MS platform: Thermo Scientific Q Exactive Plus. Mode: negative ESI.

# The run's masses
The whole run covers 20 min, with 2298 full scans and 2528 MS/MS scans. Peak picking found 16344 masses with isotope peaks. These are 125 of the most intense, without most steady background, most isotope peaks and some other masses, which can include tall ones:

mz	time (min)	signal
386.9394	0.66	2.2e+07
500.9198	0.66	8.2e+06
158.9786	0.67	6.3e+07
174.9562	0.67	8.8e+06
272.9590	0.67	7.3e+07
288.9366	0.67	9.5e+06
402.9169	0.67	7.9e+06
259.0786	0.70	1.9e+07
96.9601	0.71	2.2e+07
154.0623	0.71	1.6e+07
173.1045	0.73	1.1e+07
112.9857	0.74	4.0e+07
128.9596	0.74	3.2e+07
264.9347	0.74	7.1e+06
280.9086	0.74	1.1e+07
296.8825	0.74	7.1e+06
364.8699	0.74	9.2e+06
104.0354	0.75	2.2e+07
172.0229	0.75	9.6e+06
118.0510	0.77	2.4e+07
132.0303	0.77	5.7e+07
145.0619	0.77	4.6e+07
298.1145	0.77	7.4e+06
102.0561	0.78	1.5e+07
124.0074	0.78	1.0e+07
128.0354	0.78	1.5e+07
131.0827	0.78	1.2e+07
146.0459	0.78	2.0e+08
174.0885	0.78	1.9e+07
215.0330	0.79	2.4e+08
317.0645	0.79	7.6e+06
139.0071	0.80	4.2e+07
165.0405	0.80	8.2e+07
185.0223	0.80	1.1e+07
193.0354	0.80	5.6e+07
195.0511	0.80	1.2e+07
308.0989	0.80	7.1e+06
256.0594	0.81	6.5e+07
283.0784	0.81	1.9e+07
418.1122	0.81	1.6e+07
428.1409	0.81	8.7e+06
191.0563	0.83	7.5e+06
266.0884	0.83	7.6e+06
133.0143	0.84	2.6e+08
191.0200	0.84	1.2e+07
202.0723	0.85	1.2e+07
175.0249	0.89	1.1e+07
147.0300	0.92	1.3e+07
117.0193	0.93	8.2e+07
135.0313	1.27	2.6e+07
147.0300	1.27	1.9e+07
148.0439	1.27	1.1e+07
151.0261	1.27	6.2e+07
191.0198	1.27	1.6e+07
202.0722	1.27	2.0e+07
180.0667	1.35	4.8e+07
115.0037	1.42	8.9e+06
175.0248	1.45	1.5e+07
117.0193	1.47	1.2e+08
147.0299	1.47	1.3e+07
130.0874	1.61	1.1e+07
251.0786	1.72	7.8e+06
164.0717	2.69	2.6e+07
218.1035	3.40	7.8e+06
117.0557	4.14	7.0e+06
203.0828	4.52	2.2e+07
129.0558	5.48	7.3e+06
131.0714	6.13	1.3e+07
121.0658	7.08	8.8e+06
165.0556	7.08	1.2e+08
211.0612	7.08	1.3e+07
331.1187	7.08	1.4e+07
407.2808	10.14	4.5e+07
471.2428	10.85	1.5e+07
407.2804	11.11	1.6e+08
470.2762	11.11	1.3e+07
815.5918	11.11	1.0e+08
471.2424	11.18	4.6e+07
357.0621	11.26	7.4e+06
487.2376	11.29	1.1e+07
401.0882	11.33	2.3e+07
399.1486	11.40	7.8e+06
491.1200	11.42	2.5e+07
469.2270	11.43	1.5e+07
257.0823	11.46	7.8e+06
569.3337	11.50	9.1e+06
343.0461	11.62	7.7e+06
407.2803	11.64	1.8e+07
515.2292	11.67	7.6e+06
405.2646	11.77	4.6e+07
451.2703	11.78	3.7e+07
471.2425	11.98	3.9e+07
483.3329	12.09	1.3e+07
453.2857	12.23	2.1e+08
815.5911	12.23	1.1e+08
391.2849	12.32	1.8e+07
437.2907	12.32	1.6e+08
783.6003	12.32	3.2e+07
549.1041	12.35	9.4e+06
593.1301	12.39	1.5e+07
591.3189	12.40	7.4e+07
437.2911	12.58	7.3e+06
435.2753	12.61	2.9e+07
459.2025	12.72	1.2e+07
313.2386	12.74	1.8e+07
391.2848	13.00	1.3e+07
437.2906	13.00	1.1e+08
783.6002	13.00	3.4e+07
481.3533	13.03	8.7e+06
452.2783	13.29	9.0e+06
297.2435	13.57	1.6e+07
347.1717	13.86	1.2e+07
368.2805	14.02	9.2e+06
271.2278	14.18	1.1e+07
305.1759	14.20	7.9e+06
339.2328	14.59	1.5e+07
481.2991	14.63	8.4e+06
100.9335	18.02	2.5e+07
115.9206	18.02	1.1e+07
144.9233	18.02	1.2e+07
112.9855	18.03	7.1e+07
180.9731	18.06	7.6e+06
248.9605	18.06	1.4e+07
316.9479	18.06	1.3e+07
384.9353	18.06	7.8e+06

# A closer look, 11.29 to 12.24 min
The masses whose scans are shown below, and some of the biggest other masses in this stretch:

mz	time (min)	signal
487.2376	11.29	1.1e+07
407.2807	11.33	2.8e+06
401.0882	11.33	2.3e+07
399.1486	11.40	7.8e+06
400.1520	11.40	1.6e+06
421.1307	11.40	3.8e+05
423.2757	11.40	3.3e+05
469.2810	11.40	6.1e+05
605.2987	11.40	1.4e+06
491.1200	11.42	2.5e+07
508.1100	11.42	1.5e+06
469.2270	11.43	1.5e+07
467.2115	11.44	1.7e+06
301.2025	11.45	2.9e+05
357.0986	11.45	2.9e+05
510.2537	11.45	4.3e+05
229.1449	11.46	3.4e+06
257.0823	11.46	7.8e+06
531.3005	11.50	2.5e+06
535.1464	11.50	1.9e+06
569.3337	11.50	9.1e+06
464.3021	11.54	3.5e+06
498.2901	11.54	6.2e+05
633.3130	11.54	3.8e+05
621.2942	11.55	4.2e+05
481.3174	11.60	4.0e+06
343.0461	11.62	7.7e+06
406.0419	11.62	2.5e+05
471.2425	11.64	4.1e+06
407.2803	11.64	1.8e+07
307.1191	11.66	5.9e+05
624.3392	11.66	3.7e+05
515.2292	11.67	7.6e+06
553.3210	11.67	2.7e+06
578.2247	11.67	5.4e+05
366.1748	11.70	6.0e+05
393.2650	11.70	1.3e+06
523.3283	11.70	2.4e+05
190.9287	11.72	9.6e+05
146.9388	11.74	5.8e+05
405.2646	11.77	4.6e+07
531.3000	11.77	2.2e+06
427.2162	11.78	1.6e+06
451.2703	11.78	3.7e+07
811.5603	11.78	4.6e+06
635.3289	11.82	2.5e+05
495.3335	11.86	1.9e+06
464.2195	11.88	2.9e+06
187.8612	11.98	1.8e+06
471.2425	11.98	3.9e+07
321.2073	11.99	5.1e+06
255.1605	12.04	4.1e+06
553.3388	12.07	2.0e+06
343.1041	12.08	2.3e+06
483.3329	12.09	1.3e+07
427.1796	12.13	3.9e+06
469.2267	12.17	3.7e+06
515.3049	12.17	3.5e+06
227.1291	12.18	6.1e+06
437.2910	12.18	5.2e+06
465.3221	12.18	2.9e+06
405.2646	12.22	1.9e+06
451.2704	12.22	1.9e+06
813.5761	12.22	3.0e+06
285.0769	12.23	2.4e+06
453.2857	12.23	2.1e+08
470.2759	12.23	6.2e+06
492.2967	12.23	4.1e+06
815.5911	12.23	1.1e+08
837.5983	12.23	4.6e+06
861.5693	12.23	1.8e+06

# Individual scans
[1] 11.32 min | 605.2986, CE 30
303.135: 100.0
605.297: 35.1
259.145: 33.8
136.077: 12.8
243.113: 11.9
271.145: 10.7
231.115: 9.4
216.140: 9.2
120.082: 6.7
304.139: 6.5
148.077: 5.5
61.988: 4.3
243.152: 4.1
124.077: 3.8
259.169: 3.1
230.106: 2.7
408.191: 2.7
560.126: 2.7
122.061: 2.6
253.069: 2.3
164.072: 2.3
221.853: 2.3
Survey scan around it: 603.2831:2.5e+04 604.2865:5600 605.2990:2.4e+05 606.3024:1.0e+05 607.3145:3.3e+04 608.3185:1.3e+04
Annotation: Unknown.

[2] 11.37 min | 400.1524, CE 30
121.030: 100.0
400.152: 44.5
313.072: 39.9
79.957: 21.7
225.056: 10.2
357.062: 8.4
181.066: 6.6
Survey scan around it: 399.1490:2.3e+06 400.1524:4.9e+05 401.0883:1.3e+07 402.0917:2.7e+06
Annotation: Ion C19H27O7S-, likely [M-H]- of C19H28O7S; structure open. Estimated probability 0.92. Class: Benzopyrans. What was isolated is the M+1 isotope of that ion.

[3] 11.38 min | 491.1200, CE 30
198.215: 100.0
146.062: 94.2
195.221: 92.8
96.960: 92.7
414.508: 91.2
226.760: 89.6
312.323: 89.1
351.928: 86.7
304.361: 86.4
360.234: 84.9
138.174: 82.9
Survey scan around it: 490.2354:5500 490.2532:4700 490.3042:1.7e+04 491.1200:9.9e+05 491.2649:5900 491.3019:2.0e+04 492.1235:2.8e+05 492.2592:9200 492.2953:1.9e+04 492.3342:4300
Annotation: Best ion formula, uncertain: C23H23O12-. A better scan would help confirm this. Much of the strong signal is not assigned to this ion.

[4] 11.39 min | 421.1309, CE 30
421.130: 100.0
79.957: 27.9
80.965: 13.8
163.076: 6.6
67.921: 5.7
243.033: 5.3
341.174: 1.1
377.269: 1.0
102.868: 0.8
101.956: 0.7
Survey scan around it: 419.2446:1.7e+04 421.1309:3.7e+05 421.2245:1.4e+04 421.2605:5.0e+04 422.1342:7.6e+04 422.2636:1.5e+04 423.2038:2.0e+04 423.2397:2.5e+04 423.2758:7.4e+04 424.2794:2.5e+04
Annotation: Ion C19H26NaO7S-, likely [M+Na-2H]- of C19H28O7S; structure open. This ion alone may not settle the call. Estimated probability 0.92.
Fragment ions:
m/z 421.130 C19H26NaO7S- (precursor)
m/z 243.033 C10H11O5S- (C9H15NaO2 lost)
m/z 163.076 C10H11O2-
m/z 80.965 HO3S-

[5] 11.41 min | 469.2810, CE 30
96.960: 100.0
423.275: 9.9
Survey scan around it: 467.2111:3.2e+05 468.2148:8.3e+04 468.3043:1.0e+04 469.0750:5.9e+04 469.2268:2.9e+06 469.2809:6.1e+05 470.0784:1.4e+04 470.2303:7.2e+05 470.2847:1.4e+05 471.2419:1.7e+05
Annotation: Best ion formula, uncertain: C25H41O8-. The spectrum may be mixed.

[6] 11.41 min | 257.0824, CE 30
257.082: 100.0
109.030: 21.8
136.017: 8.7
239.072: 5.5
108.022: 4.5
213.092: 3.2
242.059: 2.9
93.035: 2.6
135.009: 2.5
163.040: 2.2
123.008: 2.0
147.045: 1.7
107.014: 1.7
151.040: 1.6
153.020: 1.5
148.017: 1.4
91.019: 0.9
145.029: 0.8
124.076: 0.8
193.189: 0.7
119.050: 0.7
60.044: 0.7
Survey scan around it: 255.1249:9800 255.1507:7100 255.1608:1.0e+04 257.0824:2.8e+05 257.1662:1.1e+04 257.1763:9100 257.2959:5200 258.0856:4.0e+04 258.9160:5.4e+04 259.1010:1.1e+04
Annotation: Tentative: O-Desmethylangolensin (C15H14O4, [M-H]-), CC(C(=O)c1ccc(O)cc1O)c1ccc(O)cc1, or a close isomer.
Fragment ions:
m/z 257.082 C15H13O4- (precursor)
m/z 242.059 C14H10O4-•
m/z 239.072 C15H11O3- (H2O lost)
m/z 163.040 C9H7O3- (C6H6O lost)
m/z 153.020 C7H5O4- (C8H8 lost)
m/z 145.029 C9H5O2- (C6H8O2 lost)
m/z 136.017 C7H4O3-•
m/z 119.050 C8H7O- (C7H6O3 lost)
m/z 109.030 C6H5O2- (C9H8O2 lost)
m/z 108.022 C6H4O2-•
m/z 93.035 C6H5O- (C9H8O3 lost)

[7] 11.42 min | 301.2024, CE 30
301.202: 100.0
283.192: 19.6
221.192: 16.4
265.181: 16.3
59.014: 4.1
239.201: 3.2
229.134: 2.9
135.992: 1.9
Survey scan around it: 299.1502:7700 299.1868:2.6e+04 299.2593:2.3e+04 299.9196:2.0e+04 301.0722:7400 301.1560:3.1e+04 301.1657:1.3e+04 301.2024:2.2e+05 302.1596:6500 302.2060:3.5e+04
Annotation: Ion formula C16H29O5-; adduct and structure open. Estimated probability 1.00.
Fragment ions:
m/z 301.202 C16H29O5- (precursor)
m/z 265.181 C16H25O3- (2 H2O lost)
m/z 239.201 C15H27O2- (CH2O3 lost)
m/z 221.192 C15H25O- (CH4O4 lost)
m/z 59.014 C2H3O2-

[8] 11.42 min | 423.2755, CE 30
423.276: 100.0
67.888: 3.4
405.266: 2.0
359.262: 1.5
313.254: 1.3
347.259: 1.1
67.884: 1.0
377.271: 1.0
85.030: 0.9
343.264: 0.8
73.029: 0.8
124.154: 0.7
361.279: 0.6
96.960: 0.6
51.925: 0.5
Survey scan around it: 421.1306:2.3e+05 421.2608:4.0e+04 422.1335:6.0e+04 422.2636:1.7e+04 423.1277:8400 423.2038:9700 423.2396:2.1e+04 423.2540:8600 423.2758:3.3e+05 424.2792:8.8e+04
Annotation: Ion formula C24H39O6-; adduct and structure open. A better scan would help confirm this.

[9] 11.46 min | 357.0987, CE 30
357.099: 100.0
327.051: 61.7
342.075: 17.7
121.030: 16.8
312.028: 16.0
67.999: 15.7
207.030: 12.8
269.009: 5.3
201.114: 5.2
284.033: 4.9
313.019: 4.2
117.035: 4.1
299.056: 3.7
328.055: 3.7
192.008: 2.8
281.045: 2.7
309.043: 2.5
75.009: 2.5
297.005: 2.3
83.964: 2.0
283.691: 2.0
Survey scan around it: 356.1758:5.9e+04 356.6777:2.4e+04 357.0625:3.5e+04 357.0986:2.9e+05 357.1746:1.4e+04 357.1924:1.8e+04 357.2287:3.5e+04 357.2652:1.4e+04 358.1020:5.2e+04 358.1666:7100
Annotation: Ion C19H17O7-, likely [M-H]- of C19H18O7; structure open. Estimated probability 0.93.
Fragment ions:
m/z 357.099 C19H17O7- (precursor)
m/z 342.075 C18H14O7-•
m/z 327.051 C17H11O7- (C2H6 lost)
m/z 299.056 C16H11O6- (C3H6O lost)
m/z 281.045 C16H9O5- (C3H8O2 lost)
m/z 207.030 C10H7O5- (C9H10O2 lost)
m/z 121.030 C7H5O2-
m/z 117.035 C8H5O-
m/z 75.009 C2H3O3-
Possible structures for C19H18O7 [M-H]- (probability):
COc1ccc(-c2oc3cc(OC)c(OC)c(O)c3c(=O)c2C)cc1O, p=10%
none of these, p=90%

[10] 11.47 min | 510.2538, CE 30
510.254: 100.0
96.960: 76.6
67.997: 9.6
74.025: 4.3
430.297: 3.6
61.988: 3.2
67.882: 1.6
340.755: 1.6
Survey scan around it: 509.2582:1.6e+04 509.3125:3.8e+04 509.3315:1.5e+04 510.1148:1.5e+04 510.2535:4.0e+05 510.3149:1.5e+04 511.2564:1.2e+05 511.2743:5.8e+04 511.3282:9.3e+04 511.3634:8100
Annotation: Ion C26H40NO7S-, likely [M-H]- of C26H41NO7S; structure open. Estimated probability 0.97.
Fragment ions:
m/z 510.254 C26H40NO7S- (precursor)
m/z 430.297 C26H40NO4- (SO3 lost)
m/z 96.960 HO4S-
m/z 74.025 C2H4NO2-
Possible structures for C26H41NO7S [M-H]- (probability):
CC(CCC(=O)NCC(=O)O)C1CCC2C3CC=C4CC(OS(=O)(=O)O)CCC4(C)C3CCC12C, p=49%
none of these, p=51%

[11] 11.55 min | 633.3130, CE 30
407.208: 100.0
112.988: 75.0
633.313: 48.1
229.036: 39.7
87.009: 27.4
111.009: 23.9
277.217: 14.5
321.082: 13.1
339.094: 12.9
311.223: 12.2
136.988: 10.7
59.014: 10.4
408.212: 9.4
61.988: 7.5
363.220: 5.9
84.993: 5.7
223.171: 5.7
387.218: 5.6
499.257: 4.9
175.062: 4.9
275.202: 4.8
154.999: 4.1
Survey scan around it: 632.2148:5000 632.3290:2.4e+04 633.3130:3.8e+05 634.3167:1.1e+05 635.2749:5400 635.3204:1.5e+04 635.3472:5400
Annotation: Not annotated.

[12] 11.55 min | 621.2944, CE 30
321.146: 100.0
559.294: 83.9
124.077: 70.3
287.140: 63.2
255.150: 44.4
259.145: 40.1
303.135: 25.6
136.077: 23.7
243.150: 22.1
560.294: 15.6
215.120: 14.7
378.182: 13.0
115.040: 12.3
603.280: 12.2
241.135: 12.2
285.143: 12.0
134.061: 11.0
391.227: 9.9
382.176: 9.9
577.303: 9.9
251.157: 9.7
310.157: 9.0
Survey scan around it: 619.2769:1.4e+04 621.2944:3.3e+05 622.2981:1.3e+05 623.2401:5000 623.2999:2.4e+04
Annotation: Ion C33H41N4O8-, likely [M-H]- of C33H42N4O8; structure open. Estimated probability 0.97.
Fragment ions:
m/z 603.280 C33H39N4O7- (H2O lost)
m/z 577.303 C32H41N4O6- (CO2 lost)
m/z 559.294 C32H39N4O5- (CH2O3 lost)
m/z 391.227 C26H31O3-
m/z 382.176 C21H24N3O4-
m/z 378.182 C22H24N3O3-
m/z 321.146 C16H21N2O5-
m/z 310.157 C18H20N3O2-
m/z 303.135 C16H19N2O4-
m/z 287.140 C16H19N2O3-
m/z 259.145 C15H19N2O2-
m/z 255.150 C16H19N2O-
m/z 243.150 C15H19N2O-
m/z 241.135 C15H17N2O-
m/z 215.120 C13H15N2O-
m/z 136.077 C8H10NO-
m/z 134.061 C8H8NO-
m/z 124.077 C7H10NO-
m/z 115.040 C5H7O3-

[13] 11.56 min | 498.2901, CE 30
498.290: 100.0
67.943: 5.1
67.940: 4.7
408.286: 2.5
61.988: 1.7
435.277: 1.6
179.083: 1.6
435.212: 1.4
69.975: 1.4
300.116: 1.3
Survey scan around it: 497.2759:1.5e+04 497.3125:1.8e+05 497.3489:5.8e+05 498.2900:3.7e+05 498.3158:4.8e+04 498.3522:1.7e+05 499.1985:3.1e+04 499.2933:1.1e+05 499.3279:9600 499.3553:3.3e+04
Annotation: Best ion formula, uncertain: C26H44NO6S-.

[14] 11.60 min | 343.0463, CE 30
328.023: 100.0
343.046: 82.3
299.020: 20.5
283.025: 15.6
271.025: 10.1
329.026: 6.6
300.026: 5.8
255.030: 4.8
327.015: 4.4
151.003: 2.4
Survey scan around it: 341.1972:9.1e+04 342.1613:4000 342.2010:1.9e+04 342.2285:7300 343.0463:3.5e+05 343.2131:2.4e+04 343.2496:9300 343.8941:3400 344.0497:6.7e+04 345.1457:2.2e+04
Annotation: Ion formula C17H11O8-; adduct and structure open. Estimated probability 1.00.

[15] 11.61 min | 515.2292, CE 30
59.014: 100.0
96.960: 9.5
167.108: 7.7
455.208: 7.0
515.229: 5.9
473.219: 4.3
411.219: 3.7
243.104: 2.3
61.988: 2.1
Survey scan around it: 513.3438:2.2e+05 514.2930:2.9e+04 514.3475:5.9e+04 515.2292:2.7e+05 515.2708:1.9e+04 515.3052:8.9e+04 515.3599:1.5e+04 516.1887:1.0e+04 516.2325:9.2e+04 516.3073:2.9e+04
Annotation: Ion formula C28H35O9-; adduct and structure open. Estimated probability 0.96.
Fragment ions:
m/z 515.229 C28H35O9- (precursor)
m/z 473.219 C26H33O8- (C2H2O lost)
m/z 455.208 C26H31O7- (C2H4O2 lost)
m/z 167.108 C10H15O2-
m/z 59.014 C2H3O2-

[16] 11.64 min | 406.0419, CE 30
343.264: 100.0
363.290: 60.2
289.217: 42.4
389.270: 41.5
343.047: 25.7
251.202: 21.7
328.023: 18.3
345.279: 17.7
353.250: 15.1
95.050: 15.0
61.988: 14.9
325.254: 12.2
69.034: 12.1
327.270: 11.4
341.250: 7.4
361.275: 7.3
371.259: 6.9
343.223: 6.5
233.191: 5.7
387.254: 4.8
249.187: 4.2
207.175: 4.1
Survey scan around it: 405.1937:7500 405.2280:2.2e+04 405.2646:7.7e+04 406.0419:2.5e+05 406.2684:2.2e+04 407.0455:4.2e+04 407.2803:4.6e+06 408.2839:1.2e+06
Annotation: Not annotated.

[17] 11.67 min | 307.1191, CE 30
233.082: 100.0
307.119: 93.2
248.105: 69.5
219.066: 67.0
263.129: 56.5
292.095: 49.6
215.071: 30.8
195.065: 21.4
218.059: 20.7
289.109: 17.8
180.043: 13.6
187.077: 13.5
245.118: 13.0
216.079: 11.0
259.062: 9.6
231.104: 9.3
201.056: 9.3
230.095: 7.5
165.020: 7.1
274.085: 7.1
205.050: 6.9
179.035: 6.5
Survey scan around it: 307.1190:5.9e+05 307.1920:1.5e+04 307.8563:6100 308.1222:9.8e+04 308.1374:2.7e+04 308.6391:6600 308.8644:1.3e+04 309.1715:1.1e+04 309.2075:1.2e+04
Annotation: Ion formula C16H19O6-; adduct and structure open. Estimated probability 1.00.
Fragment ions:
m/z 307.119 C16H19O6- (precursor)
m/z 292.095 C15H16O6-•
m/z 263.129 C15H19O4- (CO2 lost)
m/z 248.105 C14H16O4-•
m/z 245.118 C15H17O3- (CH2O3 lost)
m/z 233.082 C13H13O4- (C3H6O2 lost)
m/z 219.066 C12H11O4- (C4H8O2 lost)
m/z 218.059 C12H10O4-•
m/z 216.079 C13H12O3-•
m/z 215.071 C13H11O3- (C3H8O3 lost)
m/z 205.050 C11H9O4- (C5H10O2 lost)
m/z 201.056 C12H9O3- (C4H10O3 lost)
m/z 195.065 C10H11O4- (C6H8O2 lost)
m/z 187.077 C12H11O2- (C4H8O4 lost)
m/z 180.043 C9H8O4-•
m/z 179.035 C9H7O4- (C7H12O2 lost)
m/z 165.020 C8H5O4- (C8H14O2 lost)

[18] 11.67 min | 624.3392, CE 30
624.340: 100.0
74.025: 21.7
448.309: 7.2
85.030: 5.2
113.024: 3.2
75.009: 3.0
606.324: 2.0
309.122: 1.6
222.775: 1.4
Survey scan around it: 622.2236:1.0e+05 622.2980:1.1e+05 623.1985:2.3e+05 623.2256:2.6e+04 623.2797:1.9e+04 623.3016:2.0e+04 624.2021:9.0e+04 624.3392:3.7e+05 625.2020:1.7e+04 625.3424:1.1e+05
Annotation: Ion C32H50NO11-, likely [M-H]- of C32H51NO11; structure open. Estimated probability 0.97. Class: Steroids and steroid derivatives.
Fragment ions:
m/z 624.340 C32H50NO11- (precursor)
m/z 113.024 C5H5O3-
m/z 85.030 C4H5O2-
m/z 75.009 C2H3O3-
m/z 74.025 C2H4NO2-
Possible structures for C32H51NO11 [M-H]- (probability):
Glycochenodeoxycholic acid 3-glucuronide, CC(CCC(=O)NCC(=O)O)C1CCC2C3C(O)CC4CC(OC5OC(C(=O)O)C(O)C(O)C5O)CCC4(C)C3CCC12C, p=18%
CC(CCC(=O)NCC(=O)O)C1CCC2C3CCC4CC(OC5OC(C(=O)O)C(O)C(O)C5O)CCC4(C)C3CC(O)C12C (in silico), p=4%
none of these, p=78%

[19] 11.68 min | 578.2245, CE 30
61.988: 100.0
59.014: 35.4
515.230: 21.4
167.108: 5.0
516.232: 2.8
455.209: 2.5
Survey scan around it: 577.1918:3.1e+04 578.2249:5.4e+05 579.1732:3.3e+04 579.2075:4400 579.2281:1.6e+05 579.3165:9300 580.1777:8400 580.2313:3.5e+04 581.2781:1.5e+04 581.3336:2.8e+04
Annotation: Level 4: C28H36NO12-.
Fragment ions:
m/z 167.108 C10H15O2-
m/z 59.014 C2H3O2-

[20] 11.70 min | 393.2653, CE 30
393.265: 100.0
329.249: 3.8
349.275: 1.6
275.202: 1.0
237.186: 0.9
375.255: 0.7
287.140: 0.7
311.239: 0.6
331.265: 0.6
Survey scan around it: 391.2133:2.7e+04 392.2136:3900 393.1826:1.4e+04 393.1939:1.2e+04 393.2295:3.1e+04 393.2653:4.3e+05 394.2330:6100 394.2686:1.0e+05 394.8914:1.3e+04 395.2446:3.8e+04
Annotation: Ion formula C23H37O5-; adduct and structure open. Estimated probability 1.00.
Fragment ions:
m/z 393.265 C23H37O5- (precursor)
m/z 349.275 C22H37O3- (CO2 lost)
m/z 331.265 C22H35O2- (CH2O3 lost)
m/z 329.249 C22H33O2- (CH2O2 + H2O lost)
m/z 311.239 C22H31O-
m/z 275.202 C18H27O2- (C5H10O3 lost)
m/z 237.186 C15H25O2- (C8H12O3 lost)

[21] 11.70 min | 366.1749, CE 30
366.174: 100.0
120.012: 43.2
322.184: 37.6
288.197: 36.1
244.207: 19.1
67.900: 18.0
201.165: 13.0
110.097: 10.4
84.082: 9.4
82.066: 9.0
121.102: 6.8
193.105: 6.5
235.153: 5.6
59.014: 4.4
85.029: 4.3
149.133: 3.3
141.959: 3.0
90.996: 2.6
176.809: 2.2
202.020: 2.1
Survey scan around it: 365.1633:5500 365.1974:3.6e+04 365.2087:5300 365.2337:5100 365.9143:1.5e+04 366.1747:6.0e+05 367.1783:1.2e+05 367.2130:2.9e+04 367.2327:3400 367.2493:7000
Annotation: Ion C19H28NO4S-, likely [M-H]- of C19H29NO4S; structure open. Estimated probability 0.98. Class: Carboxylic acids and derivatives.
Fragment ions:
m/z 366.174 C19H28NO4S- (precursor)
m/z 322.184 C18H28NO2S- (CO2 lost)
m/z 288.197 C18H26NO2- (CH2O2S lost)
m/z 244.207 C17H26N- (C2H2O4S lost)
m/z 235.153 C15H23S- (C4H5NO4 lost)
m/z 201.165 C15H21- (C4H7NO4S lost)
m/z 193.105 C12H17S- (C7H11NO4 lost)
m/z 149.133 C11H17-
m/z 121.102 C9H13-
m/z 120.012 C3H6NO2S-
m/z 110.097 C7H12N-
m/z 85.029 C4H5O2-
m/z 84.082 C5H10N-
m/z 82.066 C5H8N-
m/z 59.014 C2H3O2-

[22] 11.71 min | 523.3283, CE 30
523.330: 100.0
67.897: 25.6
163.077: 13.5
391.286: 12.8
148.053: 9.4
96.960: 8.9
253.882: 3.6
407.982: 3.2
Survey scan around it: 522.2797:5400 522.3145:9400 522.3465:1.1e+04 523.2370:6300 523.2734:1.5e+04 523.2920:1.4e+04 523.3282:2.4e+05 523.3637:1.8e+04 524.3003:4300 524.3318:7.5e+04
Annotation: Best ion formula, uncertain: C29H47O8-.

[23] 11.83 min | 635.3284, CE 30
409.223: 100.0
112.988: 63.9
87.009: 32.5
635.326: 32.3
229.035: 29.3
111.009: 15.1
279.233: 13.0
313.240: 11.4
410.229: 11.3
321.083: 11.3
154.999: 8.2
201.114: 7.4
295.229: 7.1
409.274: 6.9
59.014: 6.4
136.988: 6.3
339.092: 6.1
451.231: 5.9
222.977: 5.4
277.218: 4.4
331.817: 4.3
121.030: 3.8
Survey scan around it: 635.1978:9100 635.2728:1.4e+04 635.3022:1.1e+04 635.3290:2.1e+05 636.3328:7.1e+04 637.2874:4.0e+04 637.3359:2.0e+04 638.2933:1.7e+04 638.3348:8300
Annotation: Best ion formula, uncertain: C30H51O14-. Estimated probability 0.57.
Fragment ions:
m/z 635.326 C30H51O14- (precursor)
m/z 409.274 C27H37O3-
m/z 409.223 C22H33O7-
m/z 339.092 C12H19O11-
m/z 321.083 C12H17O10-
m/z 295.229 C18H31O3-
m/z 279.233 C18H31O2-
m/z 277.218 C18H29O2-
m/z 229.035 C9H9O7-
m/z 201.114 C10H17O4-
m/z 112.988 C4HO4-
m/z 111.009 C5H3O3-
m/z 87.009 C3H3O3-
m/z 59.014 C2H3O2-

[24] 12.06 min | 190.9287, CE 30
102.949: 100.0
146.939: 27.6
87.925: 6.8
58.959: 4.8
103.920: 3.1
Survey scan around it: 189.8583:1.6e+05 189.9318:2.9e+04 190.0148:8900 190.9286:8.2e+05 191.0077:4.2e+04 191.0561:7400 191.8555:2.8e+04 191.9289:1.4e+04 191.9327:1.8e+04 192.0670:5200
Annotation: Reads as inorganic or metal-containing ion. Estimated probability 0.80.

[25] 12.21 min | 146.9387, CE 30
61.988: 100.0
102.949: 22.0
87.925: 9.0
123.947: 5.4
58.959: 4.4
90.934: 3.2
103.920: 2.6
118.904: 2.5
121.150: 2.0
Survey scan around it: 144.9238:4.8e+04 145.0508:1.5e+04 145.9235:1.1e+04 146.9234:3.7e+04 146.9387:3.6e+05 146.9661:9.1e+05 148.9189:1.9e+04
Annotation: Reads as inorganic or metal-containing ion. Estimated probability 0.80. The spectrum may be mixed.

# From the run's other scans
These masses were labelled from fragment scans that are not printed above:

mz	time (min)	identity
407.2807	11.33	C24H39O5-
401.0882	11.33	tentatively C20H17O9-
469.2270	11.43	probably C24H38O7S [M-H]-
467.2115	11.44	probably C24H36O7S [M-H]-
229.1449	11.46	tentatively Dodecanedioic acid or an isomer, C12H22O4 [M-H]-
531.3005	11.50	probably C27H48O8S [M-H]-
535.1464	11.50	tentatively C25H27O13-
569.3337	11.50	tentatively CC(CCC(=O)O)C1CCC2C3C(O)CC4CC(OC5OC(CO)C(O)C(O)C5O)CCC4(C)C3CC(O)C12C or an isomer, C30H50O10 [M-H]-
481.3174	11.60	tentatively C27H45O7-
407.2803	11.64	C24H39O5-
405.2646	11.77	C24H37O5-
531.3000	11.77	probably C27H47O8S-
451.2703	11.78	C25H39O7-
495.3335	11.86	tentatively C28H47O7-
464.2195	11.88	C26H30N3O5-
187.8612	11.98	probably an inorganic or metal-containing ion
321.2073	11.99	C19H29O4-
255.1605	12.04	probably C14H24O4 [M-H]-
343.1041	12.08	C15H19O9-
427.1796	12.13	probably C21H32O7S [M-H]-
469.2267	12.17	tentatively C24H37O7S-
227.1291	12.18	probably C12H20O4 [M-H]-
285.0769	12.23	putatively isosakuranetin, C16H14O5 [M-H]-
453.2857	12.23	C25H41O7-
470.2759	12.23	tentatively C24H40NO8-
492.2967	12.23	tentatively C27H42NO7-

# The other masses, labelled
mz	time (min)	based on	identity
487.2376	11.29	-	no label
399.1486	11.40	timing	probably [M-H]- of the molecule that gives 421.1307 (C19H28O7S)
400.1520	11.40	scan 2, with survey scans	probably an isotope peak of 399.1486
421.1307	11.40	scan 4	probably C19H28O7S [M+Na-2H]-
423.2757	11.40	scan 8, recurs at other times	probably C24H39O6- (perhaps background, or a peak's tail)
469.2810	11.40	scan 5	tentatively C25H41O8- (the spectrum may be mixed)
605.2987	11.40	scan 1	no label
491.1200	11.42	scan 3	tentatively C23H23O12- (the spectrum may be mixed)
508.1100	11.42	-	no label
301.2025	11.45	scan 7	C16H29O5-
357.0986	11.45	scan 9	probably C19H18O7 [M-H]-
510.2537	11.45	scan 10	probably C26H41NO7S [M-H]-
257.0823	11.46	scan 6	tentatively O-Desmethylangolensin or an isomer, C15H14O4 [M-H]-
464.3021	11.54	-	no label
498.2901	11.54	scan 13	tentatively C26H44NO6S-
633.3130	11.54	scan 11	no label
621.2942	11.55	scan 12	probably C33H42N4O8 [M-H]-
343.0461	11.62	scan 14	C17H11O8-
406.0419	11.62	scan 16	no label
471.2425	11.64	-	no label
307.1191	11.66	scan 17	C16H19O6-
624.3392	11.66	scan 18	probably C32H51NO11 [M-H]-
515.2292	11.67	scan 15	C28H35O9-
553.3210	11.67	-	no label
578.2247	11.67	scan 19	C28H36NO12-
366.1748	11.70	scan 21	probably C19H29NO4S [M-H]-
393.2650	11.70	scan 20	C23H37O5-
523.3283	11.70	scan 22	tentatively C29H47O8-
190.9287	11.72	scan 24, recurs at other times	probably an inorganic or metal-containing ion (perhaps background, or a peak's tail)
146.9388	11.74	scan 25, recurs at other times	probably an inorganic or metal-containing ion (perhaps background, or a peak's tail)
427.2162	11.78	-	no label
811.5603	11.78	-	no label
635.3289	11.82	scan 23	tentatively C30H51O14-
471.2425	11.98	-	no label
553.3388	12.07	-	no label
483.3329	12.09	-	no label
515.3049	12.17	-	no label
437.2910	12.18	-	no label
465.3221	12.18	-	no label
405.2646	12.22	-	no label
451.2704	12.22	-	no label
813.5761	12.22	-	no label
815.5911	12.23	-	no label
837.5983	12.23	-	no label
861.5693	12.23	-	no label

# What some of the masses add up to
- At 11.40 min, 2 masses probably come from one molecule, C19H28O7S: 421.1307 [M+Na-2H]- and 399.1486 [M-H]-.